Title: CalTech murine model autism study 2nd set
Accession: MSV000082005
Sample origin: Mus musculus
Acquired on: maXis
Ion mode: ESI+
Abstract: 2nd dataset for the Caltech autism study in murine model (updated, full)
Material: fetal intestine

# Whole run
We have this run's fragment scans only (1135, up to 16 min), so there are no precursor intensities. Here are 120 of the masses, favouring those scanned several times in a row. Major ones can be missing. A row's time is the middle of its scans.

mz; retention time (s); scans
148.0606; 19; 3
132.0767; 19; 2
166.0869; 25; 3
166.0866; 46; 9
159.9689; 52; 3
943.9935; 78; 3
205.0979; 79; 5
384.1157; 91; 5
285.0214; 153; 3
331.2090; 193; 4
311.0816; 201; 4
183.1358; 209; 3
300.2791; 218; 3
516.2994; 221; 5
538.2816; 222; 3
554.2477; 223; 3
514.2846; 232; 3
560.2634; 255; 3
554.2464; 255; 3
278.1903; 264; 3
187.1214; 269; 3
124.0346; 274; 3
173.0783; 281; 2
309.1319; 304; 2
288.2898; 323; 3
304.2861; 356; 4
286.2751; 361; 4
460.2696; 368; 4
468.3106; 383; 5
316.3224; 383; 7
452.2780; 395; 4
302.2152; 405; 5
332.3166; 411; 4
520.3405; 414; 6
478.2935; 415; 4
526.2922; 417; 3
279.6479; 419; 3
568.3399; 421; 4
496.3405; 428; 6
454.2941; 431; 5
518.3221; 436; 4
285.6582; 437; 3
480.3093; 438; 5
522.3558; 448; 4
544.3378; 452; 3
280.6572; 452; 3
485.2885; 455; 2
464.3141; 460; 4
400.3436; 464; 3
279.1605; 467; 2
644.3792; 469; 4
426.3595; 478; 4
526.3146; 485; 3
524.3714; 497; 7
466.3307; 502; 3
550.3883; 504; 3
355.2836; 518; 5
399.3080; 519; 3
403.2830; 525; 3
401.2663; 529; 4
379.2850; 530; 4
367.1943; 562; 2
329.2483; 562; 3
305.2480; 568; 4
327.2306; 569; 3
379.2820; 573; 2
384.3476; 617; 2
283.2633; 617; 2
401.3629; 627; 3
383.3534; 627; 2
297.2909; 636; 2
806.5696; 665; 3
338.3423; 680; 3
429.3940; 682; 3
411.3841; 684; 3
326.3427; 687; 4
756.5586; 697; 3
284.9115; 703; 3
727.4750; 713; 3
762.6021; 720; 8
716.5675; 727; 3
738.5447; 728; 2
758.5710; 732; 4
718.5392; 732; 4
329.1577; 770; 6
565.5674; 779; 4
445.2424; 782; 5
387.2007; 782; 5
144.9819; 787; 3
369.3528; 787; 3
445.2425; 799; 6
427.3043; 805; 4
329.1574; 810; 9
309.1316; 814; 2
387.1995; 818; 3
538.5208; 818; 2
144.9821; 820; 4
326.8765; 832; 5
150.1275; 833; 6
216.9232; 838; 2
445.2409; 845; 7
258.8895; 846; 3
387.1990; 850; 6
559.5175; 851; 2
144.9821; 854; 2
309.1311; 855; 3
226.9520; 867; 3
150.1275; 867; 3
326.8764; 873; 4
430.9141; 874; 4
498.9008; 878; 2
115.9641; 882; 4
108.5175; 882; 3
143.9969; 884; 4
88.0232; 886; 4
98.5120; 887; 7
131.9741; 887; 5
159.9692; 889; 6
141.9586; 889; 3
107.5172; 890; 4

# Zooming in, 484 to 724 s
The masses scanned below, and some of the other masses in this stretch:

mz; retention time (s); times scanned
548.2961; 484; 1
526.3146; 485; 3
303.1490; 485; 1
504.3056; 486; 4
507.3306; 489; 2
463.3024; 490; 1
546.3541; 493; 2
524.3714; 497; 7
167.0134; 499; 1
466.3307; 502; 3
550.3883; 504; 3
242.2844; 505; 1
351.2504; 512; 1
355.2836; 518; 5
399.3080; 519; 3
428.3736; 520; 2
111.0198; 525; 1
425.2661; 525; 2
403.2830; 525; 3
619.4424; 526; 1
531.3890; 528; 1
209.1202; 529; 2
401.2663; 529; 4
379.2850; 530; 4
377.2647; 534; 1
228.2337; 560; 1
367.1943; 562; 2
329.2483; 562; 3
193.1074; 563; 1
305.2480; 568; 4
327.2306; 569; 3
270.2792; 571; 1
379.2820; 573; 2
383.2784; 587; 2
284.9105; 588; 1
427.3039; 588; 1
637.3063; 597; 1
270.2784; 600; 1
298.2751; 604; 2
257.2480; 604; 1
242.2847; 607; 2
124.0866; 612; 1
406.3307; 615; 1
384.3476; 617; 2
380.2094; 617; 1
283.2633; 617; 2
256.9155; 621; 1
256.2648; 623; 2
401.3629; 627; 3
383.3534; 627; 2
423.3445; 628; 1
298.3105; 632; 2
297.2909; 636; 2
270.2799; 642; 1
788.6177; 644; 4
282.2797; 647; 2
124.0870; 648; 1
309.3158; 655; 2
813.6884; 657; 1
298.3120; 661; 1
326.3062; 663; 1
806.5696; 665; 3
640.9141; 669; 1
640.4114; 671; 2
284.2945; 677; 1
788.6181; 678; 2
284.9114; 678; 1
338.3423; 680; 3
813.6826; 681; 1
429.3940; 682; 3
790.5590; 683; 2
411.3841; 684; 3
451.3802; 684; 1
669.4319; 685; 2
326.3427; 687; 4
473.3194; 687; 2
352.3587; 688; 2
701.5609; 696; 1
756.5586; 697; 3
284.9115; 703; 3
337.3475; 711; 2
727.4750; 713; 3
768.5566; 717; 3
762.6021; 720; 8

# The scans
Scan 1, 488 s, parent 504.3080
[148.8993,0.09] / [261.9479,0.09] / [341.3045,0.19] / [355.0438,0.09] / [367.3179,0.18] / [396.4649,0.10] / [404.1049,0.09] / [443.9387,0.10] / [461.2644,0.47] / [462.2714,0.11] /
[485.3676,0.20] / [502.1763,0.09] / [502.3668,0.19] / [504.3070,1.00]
Ion formula C23H48NNaO7P+; adduct and structure open. This scan alone may not settle the call.

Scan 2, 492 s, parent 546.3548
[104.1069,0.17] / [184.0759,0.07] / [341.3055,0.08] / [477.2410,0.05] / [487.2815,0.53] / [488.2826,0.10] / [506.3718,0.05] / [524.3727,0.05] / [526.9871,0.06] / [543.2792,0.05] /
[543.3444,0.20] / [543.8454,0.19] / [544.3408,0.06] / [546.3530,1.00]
Likely the lipid LPC 18:0 (C26H54NO7P, [M+Na]+). Estimated probability 0.80.
Assigned peaks:
  546.3530: C26H54NNaO7P+ precursor
  487.2815: C23H45NaO7P+ (C3H9N lost)
  341.3055: C21H41O3+
  184.0759: C12H10NO+
  104.1069: C5H14NO+

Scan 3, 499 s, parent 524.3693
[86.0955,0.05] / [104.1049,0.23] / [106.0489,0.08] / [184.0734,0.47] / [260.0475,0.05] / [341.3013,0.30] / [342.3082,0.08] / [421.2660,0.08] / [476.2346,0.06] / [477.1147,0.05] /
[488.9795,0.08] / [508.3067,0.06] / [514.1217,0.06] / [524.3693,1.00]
Appears at about the same time as scan 2, and the two masses fit one molecule, C26H54NO7P, as [M+Na]+ there and [M+H]+ here. That would make the ion C26H55NO7P+.

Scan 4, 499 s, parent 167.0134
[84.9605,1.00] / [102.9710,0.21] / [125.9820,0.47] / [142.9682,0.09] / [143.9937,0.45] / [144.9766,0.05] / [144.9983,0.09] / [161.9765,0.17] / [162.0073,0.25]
Reads as inorganic or metal-containing ion. Estimated probability 0.80.

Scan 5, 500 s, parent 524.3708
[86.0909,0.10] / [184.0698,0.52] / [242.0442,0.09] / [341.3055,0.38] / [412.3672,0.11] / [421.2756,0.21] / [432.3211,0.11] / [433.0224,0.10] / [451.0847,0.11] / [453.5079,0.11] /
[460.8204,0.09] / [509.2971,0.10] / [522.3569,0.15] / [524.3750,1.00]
Comes out with scan 2, and together they fit one molecule, C26H54NO7P, as [M+Na]+ there and [M+H]+ here. That would make the ion C26H55NO7P+.

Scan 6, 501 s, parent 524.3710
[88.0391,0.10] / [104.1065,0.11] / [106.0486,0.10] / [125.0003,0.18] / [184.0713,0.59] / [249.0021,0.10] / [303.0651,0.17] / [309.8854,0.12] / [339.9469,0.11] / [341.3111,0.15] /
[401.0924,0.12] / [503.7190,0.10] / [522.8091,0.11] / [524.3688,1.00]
Comes out with scan 2, and the two masses fit one molecule, C26H54NO7P, as [M+Na]+ there and [M+H]+ here. So this ion is probably C26H55NO7P+.

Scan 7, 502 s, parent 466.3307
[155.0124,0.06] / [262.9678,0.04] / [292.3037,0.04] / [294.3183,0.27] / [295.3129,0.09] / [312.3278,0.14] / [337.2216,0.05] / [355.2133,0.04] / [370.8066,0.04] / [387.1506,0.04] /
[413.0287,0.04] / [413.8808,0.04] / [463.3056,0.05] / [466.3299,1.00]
Ion formula probably C23H49NO6P+.

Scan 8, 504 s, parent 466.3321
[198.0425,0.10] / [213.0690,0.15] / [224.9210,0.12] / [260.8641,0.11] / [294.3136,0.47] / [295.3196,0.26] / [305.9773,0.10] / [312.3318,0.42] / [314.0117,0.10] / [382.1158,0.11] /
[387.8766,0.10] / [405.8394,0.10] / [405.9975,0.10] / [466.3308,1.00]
Ion formula C23H49NO6P+; adduct and structure open. This scan alone may not settle the call.

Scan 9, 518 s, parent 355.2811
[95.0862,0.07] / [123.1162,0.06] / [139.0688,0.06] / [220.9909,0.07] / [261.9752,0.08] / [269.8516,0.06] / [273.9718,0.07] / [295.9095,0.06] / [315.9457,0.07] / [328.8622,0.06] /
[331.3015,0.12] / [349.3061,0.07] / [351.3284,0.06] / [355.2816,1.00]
Not annotated.

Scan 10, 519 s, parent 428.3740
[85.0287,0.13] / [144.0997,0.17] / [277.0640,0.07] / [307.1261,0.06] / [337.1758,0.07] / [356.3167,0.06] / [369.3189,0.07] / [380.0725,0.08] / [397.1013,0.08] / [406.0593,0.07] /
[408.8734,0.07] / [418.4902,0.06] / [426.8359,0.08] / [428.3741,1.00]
Ion formula probably C25H50NO4+.

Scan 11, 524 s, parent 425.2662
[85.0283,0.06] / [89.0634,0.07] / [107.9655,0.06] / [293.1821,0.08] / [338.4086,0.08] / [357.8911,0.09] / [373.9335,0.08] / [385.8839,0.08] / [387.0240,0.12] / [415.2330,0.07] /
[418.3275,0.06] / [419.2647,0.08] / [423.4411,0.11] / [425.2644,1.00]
Ion formula probably C25H38NaO4+. Another ion of the same compound would help confirm this.

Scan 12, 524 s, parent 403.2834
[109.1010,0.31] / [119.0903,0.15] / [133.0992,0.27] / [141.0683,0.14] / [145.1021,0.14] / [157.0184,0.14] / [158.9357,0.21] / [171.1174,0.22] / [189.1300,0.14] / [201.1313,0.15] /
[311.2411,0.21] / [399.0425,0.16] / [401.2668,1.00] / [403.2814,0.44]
Ion formula C25H39O4+; adduct and structure open. This scan alone may not settle the call. Some main peaks are unassigned, so the spectrum may be mixed.

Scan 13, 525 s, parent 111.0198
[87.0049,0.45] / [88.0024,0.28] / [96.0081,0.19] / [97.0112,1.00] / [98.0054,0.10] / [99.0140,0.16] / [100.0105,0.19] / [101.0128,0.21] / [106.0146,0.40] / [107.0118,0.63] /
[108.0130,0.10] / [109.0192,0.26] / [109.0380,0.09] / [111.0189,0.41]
Ion formula probably C2H8O3P+. This scan alone may not settle the call. Some main peaks are unassigned, so the spectrum may be mixed.

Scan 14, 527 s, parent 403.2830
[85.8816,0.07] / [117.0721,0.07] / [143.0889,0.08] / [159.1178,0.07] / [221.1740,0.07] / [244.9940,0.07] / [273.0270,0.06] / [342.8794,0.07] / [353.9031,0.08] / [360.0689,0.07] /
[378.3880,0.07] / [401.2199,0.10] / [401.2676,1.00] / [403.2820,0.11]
Ion formula probably C25H39O4+. This scan alone may not settle the call.

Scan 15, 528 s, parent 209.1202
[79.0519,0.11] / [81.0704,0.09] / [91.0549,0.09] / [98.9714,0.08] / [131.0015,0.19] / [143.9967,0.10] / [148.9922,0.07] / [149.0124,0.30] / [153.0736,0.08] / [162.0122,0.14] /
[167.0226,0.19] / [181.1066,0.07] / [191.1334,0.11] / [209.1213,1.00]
Not annotated.

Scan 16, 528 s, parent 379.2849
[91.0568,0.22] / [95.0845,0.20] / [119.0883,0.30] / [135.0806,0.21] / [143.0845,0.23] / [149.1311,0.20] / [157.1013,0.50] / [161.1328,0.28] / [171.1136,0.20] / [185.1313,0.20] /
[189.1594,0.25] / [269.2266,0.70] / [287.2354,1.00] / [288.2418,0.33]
Unassigned.

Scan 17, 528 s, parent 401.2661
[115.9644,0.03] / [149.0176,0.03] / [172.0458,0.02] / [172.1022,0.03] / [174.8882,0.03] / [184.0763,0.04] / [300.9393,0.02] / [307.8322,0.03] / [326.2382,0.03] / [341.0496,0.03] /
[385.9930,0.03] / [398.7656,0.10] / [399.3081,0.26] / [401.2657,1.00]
Ion formula C23H38NaO4+; adduct and structure open. Another ion of the same compound would help confirm this.

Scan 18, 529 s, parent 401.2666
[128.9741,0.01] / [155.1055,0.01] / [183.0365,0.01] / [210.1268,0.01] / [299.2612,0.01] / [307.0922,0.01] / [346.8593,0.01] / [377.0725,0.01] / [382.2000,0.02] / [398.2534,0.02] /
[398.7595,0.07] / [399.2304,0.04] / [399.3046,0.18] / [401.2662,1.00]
Ion formula C23H38NaO4+; adduct and structure open. Another ion of the same compound would help confirm this.

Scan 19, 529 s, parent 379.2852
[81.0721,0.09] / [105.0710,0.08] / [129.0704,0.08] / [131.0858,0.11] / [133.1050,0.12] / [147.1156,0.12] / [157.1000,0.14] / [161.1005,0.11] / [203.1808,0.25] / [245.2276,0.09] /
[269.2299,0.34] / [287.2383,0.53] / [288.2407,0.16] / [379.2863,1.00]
Ion C23H39O4+, likely [M+H]+ of C23H38O4; structure open.

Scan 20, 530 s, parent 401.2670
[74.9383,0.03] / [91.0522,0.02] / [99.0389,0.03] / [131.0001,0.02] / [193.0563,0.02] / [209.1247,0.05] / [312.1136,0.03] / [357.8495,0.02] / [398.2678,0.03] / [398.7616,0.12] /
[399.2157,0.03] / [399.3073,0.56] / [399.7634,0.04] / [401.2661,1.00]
Comes out with scan 19, and the two masses fit one molecule, C23H38O4, as [M+H]+ there and [M+Na]+ here. The ion is then C23H38NaO4+.

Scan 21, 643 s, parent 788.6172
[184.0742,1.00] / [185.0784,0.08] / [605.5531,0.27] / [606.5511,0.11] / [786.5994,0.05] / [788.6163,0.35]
phosphatidylcholine; PC 36:1; C44H86NO8P; [M+H]+.
Assigned peaks:
  788.6163: C44H87NO8P+ precursor
  605.5531: C39H73O4+
  184.0742: C5H15NO4P+

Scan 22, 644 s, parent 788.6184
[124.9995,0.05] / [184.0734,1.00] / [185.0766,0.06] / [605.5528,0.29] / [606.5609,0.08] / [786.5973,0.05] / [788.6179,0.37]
Level 3: PC 36:1 | C44H86NO8P | [M+H]+.
Assigned peaks:
  788.6179: C44H87NO8P+ precursor
  605.5528: C39H73O4+
  184.0734: C5H15NO4P+
  124.9995: C2H6O4P+

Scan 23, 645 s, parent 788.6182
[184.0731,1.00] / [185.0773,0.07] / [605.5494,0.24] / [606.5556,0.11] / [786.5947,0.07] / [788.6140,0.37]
PC 36:1, C44H86NO8P, [M+H]+; phosphatidylcholine by its class-specific fragments.
Assigned peaks:
  788.6140: C44H87NO8P+ precursor
  605.5494: C39H73O4+
  184.0731: C5H15NO4P+

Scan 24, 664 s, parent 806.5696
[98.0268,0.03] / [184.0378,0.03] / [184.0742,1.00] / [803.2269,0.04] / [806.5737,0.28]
[M+H]+ of PC 38:6, C46H80NO8P (rule-based lipid annotation).
Assigned peaks:
  806.5737: C46H81NO8P+ precursor
  184.0742: C5H15NO4P+

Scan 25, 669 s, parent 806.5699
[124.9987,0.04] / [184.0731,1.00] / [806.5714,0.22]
[M+H]+ of PC 38:6, C46H80NO8P (rule-based lipid annotation).
Assigned peaks:
  806.5714: C46H81NO8P+ precursor
  184.0731: C5H15NO4P+

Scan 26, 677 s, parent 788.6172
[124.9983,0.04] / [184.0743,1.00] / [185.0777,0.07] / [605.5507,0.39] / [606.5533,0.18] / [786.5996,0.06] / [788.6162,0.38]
Level 3: PC 36:1 | C44H86NO8P | [M+H]+.
Assigned peaks:
  788.6162: C44H87NO8P+ precursor
  605.5507: C39H73O4+
  184.0743: C5H15NO4P+

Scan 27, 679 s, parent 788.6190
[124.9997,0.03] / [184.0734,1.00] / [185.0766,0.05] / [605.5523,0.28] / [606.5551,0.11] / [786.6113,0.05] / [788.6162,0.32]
Lipid: PC 36:1 (C44H86NO8P, [M+H]+).
Assigned peaks:
  788.6162: C44H87NO8P+ precursor
  605.5523: C39H73O4+
  184.0734: C5H15NO4P+

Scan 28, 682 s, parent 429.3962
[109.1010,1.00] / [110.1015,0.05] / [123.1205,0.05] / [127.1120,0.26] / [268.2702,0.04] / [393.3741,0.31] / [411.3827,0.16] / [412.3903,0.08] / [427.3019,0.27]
Ion C26H53O4+, likely [M+H]+ of C26H52O4; structure open. Estimated probability 0.95. Likely class: Fatty Acyls.
Assigned peaks:
  411.3827: C26H51O3+ (H2O lost)
  393.3741: C26H49O2+ (2 H2O lost)
  127.1120: C8H15O+
  109.1010: C8H13+

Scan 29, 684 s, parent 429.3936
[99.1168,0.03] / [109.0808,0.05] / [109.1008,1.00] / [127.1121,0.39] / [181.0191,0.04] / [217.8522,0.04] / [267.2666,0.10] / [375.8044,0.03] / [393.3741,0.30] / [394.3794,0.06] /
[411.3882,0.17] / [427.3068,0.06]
Ion C26H53O4+, likely [M+H]+ of C26H52O4; structure open. Estimated probability 0.96. Likely class: Fatty Acyls.
Assigned peaks:
  393.3741: C26H49O2+ (2 H2O lost)
  267.2666: C18H35O+
  127.1121: C8H15O+
  109.1008: C8H13+

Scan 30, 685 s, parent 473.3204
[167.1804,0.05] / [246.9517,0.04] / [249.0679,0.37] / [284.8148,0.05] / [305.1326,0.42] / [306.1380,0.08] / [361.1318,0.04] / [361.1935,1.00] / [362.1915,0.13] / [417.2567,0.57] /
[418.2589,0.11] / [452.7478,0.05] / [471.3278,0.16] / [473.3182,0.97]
Ion C29H46O3P+, likely [M+H]+ of C29H45O3P; structure open. Estimated probability 0.90. Likely class: Benzene and substituted derivatives.
Possible structures for C29H45O3P [M+H]+ (probability):
  CC(C)(C)c1ccc(OP(C)(=O)Oc2ccc(C(C)(C)C)cc2C(C)(C)C)c(C(C)(C)C)c1: 0.25
  bis(2,4-ditert-butylphenyl) methyl phosphite, COP(Oc1ccc(C(C)(C)C)cc1C(C)(C)C)Oc1ccc(C(C)(C)C)cc1C(C)(C)C: 0.14
  Cc1cc(C(C)(C)C)c(OP(O)Oc2ccc(C(C)(C)C)cc2C(C)(C)C)c(C(C)(C)C)c1: 0.11
  none of these: 0.50
Assigned peaks:
  473.3182: C29H46O3P+ precursor
  417.2567: C25H38O3P+ (C4H8 lost)
  361.1935: C21H30O3P+
  305.1326: C17H22O3P+
  249.0679: C13H14O3P+
  167.1804: C12H23+

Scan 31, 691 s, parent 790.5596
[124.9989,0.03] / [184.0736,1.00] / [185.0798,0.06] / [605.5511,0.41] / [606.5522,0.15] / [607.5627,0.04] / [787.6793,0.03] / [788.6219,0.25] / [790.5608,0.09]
PS 36:1, C42H80NO10P, [M+H]+; phosphatidylserine by its class-specific fragments.
Assigned peaks:
  790.5608: C42H81NO10P+ precursor
  605.5511: C39H73O4+

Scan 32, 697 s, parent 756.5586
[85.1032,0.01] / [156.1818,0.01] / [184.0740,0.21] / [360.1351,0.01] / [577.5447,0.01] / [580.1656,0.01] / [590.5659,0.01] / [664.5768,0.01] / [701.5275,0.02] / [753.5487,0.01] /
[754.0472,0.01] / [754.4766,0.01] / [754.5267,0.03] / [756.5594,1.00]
Fragments are those of a phosphatidylcholine. Mass fits PC 34:3, C42H78NO8P, as [M+H]+.
Assigned peaks:
  756.5594: C42H79NO8P+ precursor
  360.1351: C19H23NO4P+
  184.0740: C5H15NO4P+

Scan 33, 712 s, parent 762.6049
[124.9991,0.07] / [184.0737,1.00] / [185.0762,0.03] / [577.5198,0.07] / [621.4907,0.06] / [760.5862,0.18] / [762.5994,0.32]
Fragments are those of a phosphatidylcholine. Mass fits PC 34:0, C42H84NO8P, as [M+H]+. Sum composition; the individual chains are not resolved.
Assigned peaks:
  762.5994: C42H85NO8P+ precursor
  621.4907: C34H70O7P+
  577.5198: C37H69O4+
  184.0737: C5H15NO4P+
  124.9991: C2H6O4P+

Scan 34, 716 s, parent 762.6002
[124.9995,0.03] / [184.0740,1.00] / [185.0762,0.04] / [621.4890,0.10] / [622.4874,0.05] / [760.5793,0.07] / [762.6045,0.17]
[M+H]+ of PC 34:0, C42H84NO8P (rule-based lipid annotation).
Assigned peaks:
  762.6045: C42H85NO8P+ precursor
  621.4890: C34H70O7P+
  184.0740: C5H15NO4P+

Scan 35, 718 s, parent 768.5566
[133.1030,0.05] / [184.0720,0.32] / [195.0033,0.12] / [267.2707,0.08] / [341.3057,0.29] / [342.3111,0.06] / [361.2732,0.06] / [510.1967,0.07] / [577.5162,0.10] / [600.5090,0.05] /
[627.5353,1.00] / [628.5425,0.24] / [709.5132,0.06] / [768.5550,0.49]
Ion formula C43H79NO8P+; adduct and structure open. Estimated probability 0.99. Likely class: Glycerophospholipids.
Assigned peaks:
  768.5550: C43H79NO8P+ precursor
  709.5132: C41H74O7P+ (C2H5NO lost)
  628.5425: C37H75NO4P+
  627.5353: C41H71O4+
  600.5090: C35H71NO4P+
  361.2732: C23H37O3+
  341.3057: C21H41O3+
  267.2707: C18H35O+

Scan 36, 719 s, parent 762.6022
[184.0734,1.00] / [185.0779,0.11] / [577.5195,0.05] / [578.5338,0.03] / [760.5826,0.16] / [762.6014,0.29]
[M+H]+ of PC 34:0, C42H84NO8P (rule-based lipid annotation).
Assigned peaks:
  762.6014: C42H85NO8P+ precursor
  577.5195: C37H69O4+
  184.0734: C5H15NO4P+

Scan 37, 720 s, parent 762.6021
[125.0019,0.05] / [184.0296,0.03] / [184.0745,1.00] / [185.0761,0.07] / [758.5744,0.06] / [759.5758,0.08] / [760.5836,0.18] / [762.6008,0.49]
PC 34:0, C42H84NO8P, [M+H]+; phosphatidylcholine by its class-specific fragments.
Assigned peaks:
  762.6008: C42H85NO8P+ precursor
  184.0745: C5H15NO4P+

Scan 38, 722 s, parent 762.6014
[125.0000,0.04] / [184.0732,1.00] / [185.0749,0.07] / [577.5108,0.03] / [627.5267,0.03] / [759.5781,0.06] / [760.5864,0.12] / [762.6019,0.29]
Fragments are those of a phosphatidylcholine. Mass fits PC 34:0, C42H84NO8P, as [M+H]+.
Assigned peaks:
  762.6019: C42H85NO8P+ precursor
  184.0732: C5H15NO4P+
  125.0000: C2H6O4P+

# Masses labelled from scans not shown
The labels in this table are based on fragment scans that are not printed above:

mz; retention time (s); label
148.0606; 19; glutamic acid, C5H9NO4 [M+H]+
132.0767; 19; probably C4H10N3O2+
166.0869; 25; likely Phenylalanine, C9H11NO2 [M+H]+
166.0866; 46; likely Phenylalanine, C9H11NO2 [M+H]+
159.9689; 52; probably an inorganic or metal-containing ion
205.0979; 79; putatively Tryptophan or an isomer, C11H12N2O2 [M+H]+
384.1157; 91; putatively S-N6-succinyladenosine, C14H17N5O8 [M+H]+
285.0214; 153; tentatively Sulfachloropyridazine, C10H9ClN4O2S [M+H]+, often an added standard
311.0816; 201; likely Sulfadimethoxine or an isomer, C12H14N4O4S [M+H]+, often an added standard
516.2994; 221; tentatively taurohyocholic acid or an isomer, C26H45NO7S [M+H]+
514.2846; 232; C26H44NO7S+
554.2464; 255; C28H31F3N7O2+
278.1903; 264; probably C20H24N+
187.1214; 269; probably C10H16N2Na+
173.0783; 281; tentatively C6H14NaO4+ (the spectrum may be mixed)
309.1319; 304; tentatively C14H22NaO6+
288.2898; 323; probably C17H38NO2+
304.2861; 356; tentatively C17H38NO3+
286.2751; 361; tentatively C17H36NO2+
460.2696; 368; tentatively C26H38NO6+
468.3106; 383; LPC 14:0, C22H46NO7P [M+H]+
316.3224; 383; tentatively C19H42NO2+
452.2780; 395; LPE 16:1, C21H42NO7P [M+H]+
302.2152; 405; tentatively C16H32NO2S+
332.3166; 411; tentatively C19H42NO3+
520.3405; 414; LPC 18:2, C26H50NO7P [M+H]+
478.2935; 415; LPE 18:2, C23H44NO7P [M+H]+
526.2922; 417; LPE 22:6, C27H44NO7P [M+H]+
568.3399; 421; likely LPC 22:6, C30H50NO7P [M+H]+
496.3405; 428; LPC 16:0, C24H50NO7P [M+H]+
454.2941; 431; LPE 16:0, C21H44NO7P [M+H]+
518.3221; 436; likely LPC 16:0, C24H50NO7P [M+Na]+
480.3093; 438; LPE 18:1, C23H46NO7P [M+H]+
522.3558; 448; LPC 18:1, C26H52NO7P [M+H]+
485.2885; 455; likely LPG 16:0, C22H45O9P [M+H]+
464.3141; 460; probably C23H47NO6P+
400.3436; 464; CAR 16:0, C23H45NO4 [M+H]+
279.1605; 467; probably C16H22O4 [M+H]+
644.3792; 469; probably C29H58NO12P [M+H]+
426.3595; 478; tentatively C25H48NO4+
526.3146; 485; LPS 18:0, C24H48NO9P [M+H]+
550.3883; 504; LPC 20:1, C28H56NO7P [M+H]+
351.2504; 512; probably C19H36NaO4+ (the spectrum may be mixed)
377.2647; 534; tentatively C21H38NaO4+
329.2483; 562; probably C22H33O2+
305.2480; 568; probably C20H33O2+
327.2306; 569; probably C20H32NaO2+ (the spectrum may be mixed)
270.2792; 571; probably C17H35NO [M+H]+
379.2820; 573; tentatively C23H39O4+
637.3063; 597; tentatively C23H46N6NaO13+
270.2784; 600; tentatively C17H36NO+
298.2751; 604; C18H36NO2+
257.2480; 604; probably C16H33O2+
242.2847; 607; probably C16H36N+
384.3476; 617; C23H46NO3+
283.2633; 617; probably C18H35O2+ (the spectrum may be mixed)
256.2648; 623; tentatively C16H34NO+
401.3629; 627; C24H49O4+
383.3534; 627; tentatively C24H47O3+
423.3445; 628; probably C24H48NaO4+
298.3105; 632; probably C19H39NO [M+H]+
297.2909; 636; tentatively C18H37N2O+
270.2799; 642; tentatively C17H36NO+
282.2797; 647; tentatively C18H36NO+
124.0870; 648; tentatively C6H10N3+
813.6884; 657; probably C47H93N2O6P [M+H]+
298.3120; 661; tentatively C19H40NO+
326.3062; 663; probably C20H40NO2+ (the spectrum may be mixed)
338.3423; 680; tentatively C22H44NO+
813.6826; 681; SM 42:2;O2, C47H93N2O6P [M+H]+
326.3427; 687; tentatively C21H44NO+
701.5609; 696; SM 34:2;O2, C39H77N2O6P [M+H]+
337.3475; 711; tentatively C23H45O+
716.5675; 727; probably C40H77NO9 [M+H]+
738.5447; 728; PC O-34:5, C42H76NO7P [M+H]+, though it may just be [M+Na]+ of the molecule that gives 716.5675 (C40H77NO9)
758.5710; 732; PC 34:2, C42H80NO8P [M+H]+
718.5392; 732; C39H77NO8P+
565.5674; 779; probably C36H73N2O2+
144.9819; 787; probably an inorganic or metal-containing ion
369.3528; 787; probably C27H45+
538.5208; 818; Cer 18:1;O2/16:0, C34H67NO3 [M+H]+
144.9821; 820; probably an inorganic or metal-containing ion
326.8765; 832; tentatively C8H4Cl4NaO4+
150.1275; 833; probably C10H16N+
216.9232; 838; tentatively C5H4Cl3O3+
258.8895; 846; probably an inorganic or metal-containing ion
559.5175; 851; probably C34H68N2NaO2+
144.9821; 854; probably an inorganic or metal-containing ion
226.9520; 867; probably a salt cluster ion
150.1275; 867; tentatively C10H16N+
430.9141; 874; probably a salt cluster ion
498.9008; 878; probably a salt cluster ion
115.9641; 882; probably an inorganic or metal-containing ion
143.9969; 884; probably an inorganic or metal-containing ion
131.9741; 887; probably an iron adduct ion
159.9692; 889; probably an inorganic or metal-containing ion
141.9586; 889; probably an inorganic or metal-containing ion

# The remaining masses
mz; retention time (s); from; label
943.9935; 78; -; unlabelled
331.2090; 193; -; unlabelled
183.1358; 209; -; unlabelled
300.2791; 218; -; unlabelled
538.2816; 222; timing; probably [M+Na]+ of the molecule that gives 516.2994 (tentatively taurohyocholic acid or an isomer)
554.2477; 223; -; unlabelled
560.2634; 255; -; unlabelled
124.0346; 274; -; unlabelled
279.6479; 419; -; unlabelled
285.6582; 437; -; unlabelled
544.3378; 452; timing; probably [M+Na]+ of the molecule that gives 522.3558 (LPC 18:1)
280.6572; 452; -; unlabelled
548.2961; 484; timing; probably [M+Na]+ of the molecule that gives 526.3146 (LPS 18:0)
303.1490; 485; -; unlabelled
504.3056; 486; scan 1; probably C23H48NNaO7P+
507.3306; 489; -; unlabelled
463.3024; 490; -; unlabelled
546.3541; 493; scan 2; likely LPC 18:0, C26H54NO7P [M+Na]+
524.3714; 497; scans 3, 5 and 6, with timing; probably [M+H]+ of the molecule that gives 546.3541 (likely LPC 18:0)
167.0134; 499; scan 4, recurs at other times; probably an inorganic or metal-containing ion (perhaps background, or a peak's tail)
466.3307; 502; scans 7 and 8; tentatively C23H49NO6P+
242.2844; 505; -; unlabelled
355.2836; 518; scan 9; unlabelled
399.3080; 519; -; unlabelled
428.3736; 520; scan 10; tentatively C25H50NO4+
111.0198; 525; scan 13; tentatively C2H8O3P+ (the spectrum may be mixed)
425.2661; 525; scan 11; tentatively C25H38NaO4+
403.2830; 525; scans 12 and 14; probably C25H39O4+ (the spectrum may be mixed)
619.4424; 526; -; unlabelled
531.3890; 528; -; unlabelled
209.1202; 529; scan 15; unlabelled
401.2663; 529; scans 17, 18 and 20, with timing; probably [M+Na]+ of the molecule that gives 379.2850 (C23H38O4)
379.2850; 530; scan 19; probably C23H38O4 [M+H]+
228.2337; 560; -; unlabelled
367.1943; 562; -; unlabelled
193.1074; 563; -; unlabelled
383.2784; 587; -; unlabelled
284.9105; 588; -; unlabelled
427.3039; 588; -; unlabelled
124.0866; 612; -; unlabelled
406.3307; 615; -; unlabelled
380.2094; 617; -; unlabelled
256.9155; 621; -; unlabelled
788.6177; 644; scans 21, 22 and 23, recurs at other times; PC 36:1, C44H86NO8P [M+H]+ (perhaps background, or a peak's tail)
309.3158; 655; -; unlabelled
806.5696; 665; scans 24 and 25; PC 38:6, C46H80NO8P [M+H]+
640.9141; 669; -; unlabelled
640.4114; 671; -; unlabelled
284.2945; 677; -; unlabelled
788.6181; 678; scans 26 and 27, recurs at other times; PC 36:1, C44H86NO8P [M+H]+ (perhaps background, or a peak's tail)
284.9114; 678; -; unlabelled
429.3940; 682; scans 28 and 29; probably C26H52O4 [M+H]+
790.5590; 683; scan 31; PS 36:1, C42H80NO10P [M+H]+
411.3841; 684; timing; probably [M+H-H2O]+ of the molecule that gives 429.3940 (C26H52O4)
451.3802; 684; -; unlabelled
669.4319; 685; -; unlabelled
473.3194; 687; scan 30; probably C29H45O3P [M+H]+
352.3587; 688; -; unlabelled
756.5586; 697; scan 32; PC 34:3, C42H78NO8P [M+H]+
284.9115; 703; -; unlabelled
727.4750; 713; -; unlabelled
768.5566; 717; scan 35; C43H79NO8P+
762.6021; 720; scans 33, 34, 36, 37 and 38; PC 34:0, C42H84NO8P [M+H]+
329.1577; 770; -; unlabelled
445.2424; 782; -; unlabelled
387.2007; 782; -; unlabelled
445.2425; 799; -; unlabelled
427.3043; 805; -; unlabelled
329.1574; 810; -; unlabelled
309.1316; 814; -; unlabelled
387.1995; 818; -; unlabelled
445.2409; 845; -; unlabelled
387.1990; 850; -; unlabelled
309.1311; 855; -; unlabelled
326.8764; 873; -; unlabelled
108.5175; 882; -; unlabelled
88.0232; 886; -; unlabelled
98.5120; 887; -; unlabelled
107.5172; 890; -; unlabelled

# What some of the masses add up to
- At 221 s, 2 masses probably come from one molecule, tentatively taurohyocholic acid or an isomer (C26H45NO7S): 516.2994 [M+H]+ and 538.2816 [M+Na]+.
- At 448 s, 2 masses probably come from one molecule, LPC 18:1 (C26H52NO7P): 522.3558 [M+H]+ and 544.3378 [M+Na]+.
- At 485 s, 2 masses probably come from one molecule, LPS 18:0 (C24H48NO9P): 526.3146 [M+H]+ and 548.2961 [M+Na]+.
- At 493 s, 2 masses probably come from one molecule, likely LPC 18:0 (C26H54NO7P): 546.3541 [M+Na]+ and 524.3714 [M+H]+.
- At 530 s, 2 masses probably come from one molecule, C23H38O4: 379.2850 [M+H]+ and 401.2663 [M+Na]+.
- At 682 s, 2 masses probably come from one molecule, C26H52O4: 429.3940 [M+H]+ and 411.3841 [M+H-H2O]+.